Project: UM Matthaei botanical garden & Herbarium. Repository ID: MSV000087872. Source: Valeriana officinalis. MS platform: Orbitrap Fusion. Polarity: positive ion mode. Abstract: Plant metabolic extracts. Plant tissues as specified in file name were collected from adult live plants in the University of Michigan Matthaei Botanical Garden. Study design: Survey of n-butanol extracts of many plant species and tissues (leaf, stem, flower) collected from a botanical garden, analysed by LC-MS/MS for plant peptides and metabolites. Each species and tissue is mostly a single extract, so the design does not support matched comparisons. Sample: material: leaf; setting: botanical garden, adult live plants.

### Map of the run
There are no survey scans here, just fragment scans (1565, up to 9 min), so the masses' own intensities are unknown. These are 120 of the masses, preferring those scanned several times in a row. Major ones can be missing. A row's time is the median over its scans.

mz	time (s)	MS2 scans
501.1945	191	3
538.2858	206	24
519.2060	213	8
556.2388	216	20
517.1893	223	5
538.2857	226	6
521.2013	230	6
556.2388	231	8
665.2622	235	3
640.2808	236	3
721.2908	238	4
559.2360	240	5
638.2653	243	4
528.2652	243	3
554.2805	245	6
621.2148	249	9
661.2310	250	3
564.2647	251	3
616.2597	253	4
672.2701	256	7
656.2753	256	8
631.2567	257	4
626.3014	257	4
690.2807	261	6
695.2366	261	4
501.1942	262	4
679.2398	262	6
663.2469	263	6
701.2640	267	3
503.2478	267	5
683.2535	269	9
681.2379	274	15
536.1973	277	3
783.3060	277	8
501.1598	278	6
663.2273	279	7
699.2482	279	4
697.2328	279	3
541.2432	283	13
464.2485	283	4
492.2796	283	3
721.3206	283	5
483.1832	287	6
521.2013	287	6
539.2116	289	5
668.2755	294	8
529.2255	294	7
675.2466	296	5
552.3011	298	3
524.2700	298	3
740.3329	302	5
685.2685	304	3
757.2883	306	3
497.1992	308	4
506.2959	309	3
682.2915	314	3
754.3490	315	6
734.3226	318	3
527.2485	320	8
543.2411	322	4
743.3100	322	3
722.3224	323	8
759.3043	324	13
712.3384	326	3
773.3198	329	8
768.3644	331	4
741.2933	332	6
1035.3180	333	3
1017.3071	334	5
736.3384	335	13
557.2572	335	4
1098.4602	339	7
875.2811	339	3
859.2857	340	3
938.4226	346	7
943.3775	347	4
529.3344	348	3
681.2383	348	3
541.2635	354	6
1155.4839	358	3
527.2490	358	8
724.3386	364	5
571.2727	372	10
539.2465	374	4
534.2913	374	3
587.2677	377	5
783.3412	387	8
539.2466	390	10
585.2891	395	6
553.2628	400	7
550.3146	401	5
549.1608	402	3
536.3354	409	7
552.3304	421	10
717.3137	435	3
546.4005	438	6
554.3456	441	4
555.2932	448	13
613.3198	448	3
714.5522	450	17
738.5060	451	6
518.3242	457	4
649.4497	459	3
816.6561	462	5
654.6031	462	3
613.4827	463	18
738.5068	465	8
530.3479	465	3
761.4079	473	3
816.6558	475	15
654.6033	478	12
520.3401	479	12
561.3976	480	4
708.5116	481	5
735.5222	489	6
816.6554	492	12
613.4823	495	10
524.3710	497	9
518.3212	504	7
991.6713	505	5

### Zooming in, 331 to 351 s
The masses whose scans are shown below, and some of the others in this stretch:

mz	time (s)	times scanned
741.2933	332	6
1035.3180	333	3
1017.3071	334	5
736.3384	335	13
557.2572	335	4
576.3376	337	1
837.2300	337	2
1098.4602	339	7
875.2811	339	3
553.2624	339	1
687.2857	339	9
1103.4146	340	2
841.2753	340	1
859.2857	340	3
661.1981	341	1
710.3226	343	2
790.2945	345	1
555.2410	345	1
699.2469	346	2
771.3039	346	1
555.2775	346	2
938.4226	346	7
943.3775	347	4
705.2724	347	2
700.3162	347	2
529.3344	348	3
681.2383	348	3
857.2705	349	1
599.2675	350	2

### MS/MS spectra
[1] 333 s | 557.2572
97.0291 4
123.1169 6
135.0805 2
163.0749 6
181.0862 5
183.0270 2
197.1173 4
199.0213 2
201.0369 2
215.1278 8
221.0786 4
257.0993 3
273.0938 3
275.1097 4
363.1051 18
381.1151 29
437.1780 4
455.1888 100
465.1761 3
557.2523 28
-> Likely formula C25H42O12 ([M+Na]+, ion C25H42NaO12+). Confidence 0.98. Class: Prenol lipids.
Peak formulas, by exact mass: 123.1169: C9H15+; 181.0862: C10H13O3+; 215.1278: C11H19O4+; 221.0786: C10H14NaO4+; 437.1780: C20H30NaO9+; 455.1888: C20H32NaO10+; 557.2523: C25H42NaO12+ (precursor)

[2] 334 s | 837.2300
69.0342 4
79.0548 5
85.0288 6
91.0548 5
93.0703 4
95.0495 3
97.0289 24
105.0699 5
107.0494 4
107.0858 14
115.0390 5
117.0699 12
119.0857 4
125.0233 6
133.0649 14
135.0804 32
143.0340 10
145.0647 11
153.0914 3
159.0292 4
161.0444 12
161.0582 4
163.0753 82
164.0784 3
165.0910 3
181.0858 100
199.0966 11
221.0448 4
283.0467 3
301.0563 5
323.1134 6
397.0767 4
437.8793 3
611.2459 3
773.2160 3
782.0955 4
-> Fragments with one fitting formula: 117.0699 C9H9+, 107.0858 C8H11+, 105.0699 C8H9+, 97.0289 C5H5O2+, 85.0288 C4H5O2+, 79.0548 C6H7+.

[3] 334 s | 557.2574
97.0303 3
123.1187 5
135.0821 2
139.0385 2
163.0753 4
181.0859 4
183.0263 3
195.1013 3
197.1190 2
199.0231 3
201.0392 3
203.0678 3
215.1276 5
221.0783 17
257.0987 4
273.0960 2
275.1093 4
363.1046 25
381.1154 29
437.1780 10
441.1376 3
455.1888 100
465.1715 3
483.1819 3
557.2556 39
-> Likely formula C25H42O12 ([M+Na]+, ion C25H42NaO12+). Confidence 0.97. Class: Prenol lipids.
Peak formulas, by exact mass: 163.0753: C10H11O2+; 221.0783: C10H14NaO4+; 381.1154: C16H22NaO9+; 437.1780: C20H30NaO9+; 455.1888: C20H32NaO10+; 557.2556: C25H42NaO12+ (precursor)

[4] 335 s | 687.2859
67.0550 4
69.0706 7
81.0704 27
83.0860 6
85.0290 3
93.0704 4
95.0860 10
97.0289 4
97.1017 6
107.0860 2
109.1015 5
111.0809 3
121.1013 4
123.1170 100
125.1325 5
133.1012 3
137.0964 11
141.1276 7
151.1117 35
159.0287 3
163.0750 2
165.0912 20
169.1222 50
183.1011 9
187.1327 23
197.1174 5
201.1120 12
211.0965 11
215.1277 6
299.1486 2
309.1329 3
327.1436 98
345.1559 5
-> Fragments with one fitting formula: 137.0964 C9H13O+, 125.1325 C9H17+, 123.1170 C9H15+, 109.1015 C8H13+, 97.1017 C7H13+, 95.0860 C7H11+, 83.0860 C6H11+, 81.0704 C6H9+, 69.0706 C5H9+.

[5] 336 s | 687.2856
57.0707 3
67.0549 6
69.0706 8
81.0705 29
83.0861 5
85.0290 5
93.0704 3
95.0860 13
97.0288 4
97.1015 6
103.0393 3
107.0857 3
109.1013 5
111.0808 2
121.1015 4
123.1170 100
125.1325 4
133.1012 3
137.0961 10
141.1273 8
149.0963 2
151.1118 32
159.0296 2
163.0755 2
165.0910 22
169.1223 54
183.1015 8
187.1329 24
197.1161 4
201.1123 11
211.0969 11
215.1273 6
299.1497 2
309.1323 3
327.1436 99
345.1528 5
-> Fragments with one fitting formula: 123.1170 C9H15+, 109.1013 C8H13+, 97.1015 C7H13+, 95.0860 C7H11+, 81.0705 C6H9+, 69.0706 C5H9+, 67.0549 C5H7+.

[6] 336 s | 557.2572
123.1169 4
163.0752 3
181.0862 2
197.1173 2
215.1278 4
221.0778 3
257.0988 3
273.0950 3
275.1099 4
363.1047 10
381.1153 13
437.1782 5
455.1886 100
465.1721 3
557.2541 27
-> Likely formula C25H42O12 ([M+Na]+, ion C25H42NaO12+). Confidence 1.00. Class: Prenol lipids.
Peak formulas, by exact mass: 123.1169: C9H15+; 437.1782: C20H30NaO9+; 455.1886: C20H32NaO10+; 557.2541: C25H42NaO12+ (precursor)

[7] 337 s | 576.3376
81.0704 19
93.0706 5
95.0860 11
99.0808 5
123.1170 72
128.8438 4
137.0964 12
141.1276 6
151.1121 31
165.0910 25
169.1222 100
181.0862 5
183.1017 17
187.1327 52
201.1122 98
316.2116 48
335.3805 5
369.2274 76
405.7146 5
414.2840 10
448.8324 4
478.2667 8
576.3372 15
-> Best ion formula, uncertain: C28H50NO11+. Confidence 0.51.
Peak formulas, by exact mass: 81.0704: C6H9+; 93.0706: C7H9+; 95.0860: C7H11+; 99.0808: C6H11O+; 123.1170: C9H15+; 137.0964: C9H13O+; 141.1276: C9H17O+; 151.1121: C10H15O+; 165.0910: C10H13O2+; 169.1222: C10H17O2+; 181.0862: C10H13O3+; 183.1017: C10H15O3+; 187.1327: C10H19O3+; 201.1122: C10H17O4+; 369.2274: C20H33O6+; 478.2667: C22H40NO10+; 576.3372: C28H50NO11+ (precursor)

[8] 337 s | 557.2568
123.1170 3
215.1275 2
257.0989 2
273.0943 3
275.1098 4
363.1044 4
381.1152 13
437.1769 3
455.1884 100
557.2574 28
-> Likely formula C25H42O12 ([M+Na]+, ion C25H42NaO12+).

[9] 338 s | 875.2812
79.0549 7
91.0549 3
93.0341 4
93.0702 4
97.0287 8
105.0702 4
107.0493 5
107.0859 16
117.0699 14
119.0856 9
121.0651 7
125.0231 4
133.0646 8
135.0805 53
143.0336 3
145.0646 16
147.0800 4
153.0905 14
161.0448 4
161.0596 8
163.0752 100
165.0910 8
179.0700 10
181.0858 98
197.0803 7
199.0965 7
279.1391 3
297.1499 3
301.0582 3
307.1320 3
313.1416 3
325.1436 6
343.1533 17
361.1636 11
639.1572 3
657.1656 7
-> Ion formula C38H51O23+; adduct and structure open. Confidence 0.94.
Peak formulas, by exact mass: 79.0549: C6H7+; 93.0341: C6H5O+; 97.0287: C5H5O2+; 105.0702: C8H9+; 107.0493: C7H7O+; 107.0859: C8H11+; 117.0699: C9H9+; 119.0856: C9H11+; 121.0651: C8H9O+; 125.0231: C6H5O3+; 133.0646: C9H9O+; 135.0805: C9H11O+; 145.0646: C10H9O+; 147.0800: C10H11O+; 161.0596: C10H9O2+; 163.0752: C10H11O2+; 165.0910: C10H13O2+; 179.0700: C10H11O3+; 181.0858: C10H13O3+; 199.0965: C10H15O4+; 325.1436: C20H21O4+

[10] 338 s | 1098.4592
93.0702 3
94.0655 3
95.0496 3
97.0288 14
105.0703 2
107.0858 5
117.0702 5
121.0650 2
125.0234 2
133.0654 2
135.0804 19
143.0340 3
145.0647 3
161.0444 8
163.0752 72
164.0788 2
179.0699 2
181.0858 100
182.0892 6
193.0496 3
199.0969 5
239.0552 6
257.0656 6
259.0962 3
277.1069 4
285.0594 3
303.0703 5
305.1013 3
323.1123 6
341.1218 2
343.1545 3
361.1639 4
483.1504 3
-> Fragments with one fitting formula: 117.0702 C9H9+, 107.0858 C8H11+, 97.0288 C5H5O2+.

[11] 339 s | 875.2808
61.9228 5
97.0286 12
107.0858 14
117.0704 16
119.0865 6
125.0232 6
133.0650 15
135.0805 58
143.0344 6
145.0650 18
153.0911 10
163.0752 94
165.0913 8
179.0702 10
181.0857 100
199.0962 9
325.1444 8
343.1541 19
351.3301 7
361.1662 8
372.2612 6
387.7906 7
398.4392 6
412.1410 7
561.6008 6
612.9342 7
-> Ion formula C38H51O23+; adduct and structure open. Confidence 0.94.
Peak formulas, by exact mass: 97.0286: C5H5O2+; 107.0858: C8H11+; 117.0704: C9H9+; 119.0865: C9H11+; 125.0232: C6H5O3+; 133.0650: C9H9O+; 135.0805: C9H11O+; 143.0344: C6H7O4+; 145.0650: C10H9O+; 153.0911: C9H13O2+; 163.0752: C10H11O2+; 165.0913: C10H13O2+; 179.0702: C10H11O3+; 181.0857: C10H13O3+; 325.1444: C20H21O4+; 343.1541: C20H23O5+; 361.1662: C20H25O6+

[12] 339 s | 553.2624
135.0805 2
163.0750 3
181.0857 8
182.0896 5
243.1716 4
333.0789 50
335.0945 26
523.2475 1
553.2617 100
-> Best ion formula, uncertain: C26H42NaO11+. This scan alone may not settle the call.

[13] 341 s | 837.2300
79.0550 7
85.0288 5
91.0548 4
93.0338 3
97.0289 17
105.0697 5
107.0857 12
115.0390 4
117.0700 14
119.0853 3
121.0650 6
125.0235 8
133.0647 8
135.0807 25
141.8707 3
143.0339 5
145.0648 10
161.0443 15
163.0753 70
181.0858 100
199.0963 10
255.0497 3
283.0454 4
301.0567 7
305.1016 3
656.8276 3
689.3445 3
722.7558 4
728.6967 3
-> Fragments with one fitting formula: 117.0700 C9H9+, 107.0857 C8H11+, 97.0289 C5H5O2+, 85.0288 C4H5O2+, 79.0550 C6H7+.

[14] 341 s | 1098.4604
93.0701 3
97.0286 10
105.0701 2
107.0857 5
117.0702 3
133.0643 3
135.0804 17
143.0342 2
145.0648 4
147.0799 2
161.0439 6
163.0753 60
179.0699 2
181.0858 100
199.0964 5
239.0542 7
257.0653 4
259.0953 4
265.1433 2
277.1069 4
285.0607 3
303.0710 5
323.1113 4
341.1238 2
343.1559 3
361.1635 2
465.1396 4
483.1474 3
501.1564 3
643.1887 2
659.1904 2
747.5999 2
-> Fragments with one fitting formula: 107.0857 C8H11+, 97.0286 C5H5O2+.

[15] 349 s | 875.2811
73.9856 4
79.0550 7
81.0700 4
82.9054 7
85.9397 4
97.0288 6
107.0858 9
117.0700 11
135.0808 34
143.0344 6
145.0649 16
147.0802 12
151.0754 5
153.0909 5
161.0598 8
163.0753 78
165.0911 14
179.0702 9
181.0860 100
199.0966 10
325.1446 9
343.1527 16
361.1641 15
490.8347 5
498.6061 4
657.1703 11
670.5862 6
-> Ion formula C38H51O23+; adduct and structure open. Confidence 0.94.
Peak formulas, by exact mass: 79.0550: C6H7+; 81.0700: C6H9+; 97.0288: C5H5O2+; 107.0858: C8H11+; 117.0700: C9H9+; 135.0808: C9H11O+; 143.0344: C6H7O4+; 145.0649: C10H9O+; 147.0802: C10H11O+; 151.0754: C9H11O2+; 153.0909: C9H13O2+; 161.0598: C10H9O2+; 163.0753: C10H11O2+; 165.0911: C10H13O2+; 179.0702: C10H11O3+; 181.0860: C10H13O3+; 199.0966: C10H15O4+; 325.1446: C20H21O4+; 657.1703: C28H33O18+

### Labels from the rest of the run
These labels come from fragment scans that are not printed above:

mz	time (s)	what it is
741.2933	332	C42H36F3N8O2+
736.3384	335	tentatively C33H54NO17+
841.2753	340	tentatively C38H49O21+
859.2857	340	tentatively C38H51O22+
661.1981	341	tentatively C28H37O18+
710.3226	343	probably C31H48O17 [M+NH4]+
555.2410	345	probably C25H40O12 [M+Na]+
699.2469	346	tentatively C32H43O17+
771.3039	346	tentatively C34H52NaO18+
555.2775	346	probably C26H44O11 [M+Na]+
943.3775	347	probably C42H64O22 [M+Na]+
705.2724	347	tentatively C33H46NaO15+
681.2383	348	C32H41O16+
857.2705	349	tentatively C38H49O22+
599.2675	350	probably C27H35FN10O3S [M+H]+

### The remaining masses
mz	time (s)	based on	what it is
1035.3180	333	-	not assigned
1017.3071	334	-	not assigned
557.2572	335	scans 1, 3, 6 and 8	probably C25H42O12 [M+Na]+
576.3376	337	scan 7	tentatively C28H50NO11+
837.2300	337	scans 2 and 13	not assigned
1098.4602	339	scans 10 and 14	not assigned
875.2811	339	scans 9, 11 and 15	C38H51O23+
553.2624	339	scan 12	tentatively C26H42NaO11+
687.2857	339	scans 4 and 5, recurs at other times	not assigned (perhaps background, or a peak's tail)
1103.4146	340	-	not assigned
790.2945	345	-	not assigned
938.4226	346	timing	probably [M+NH4]+ of the molecule that gives 943.3775 (C42H64O22)
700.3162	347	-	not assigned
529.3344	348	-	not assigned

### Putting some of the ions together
- At 347 s, 2 masses probably come from one molecule, C42H64O22: 943.3775 [M+Na]+ and 938.4226 [M+NH4]+.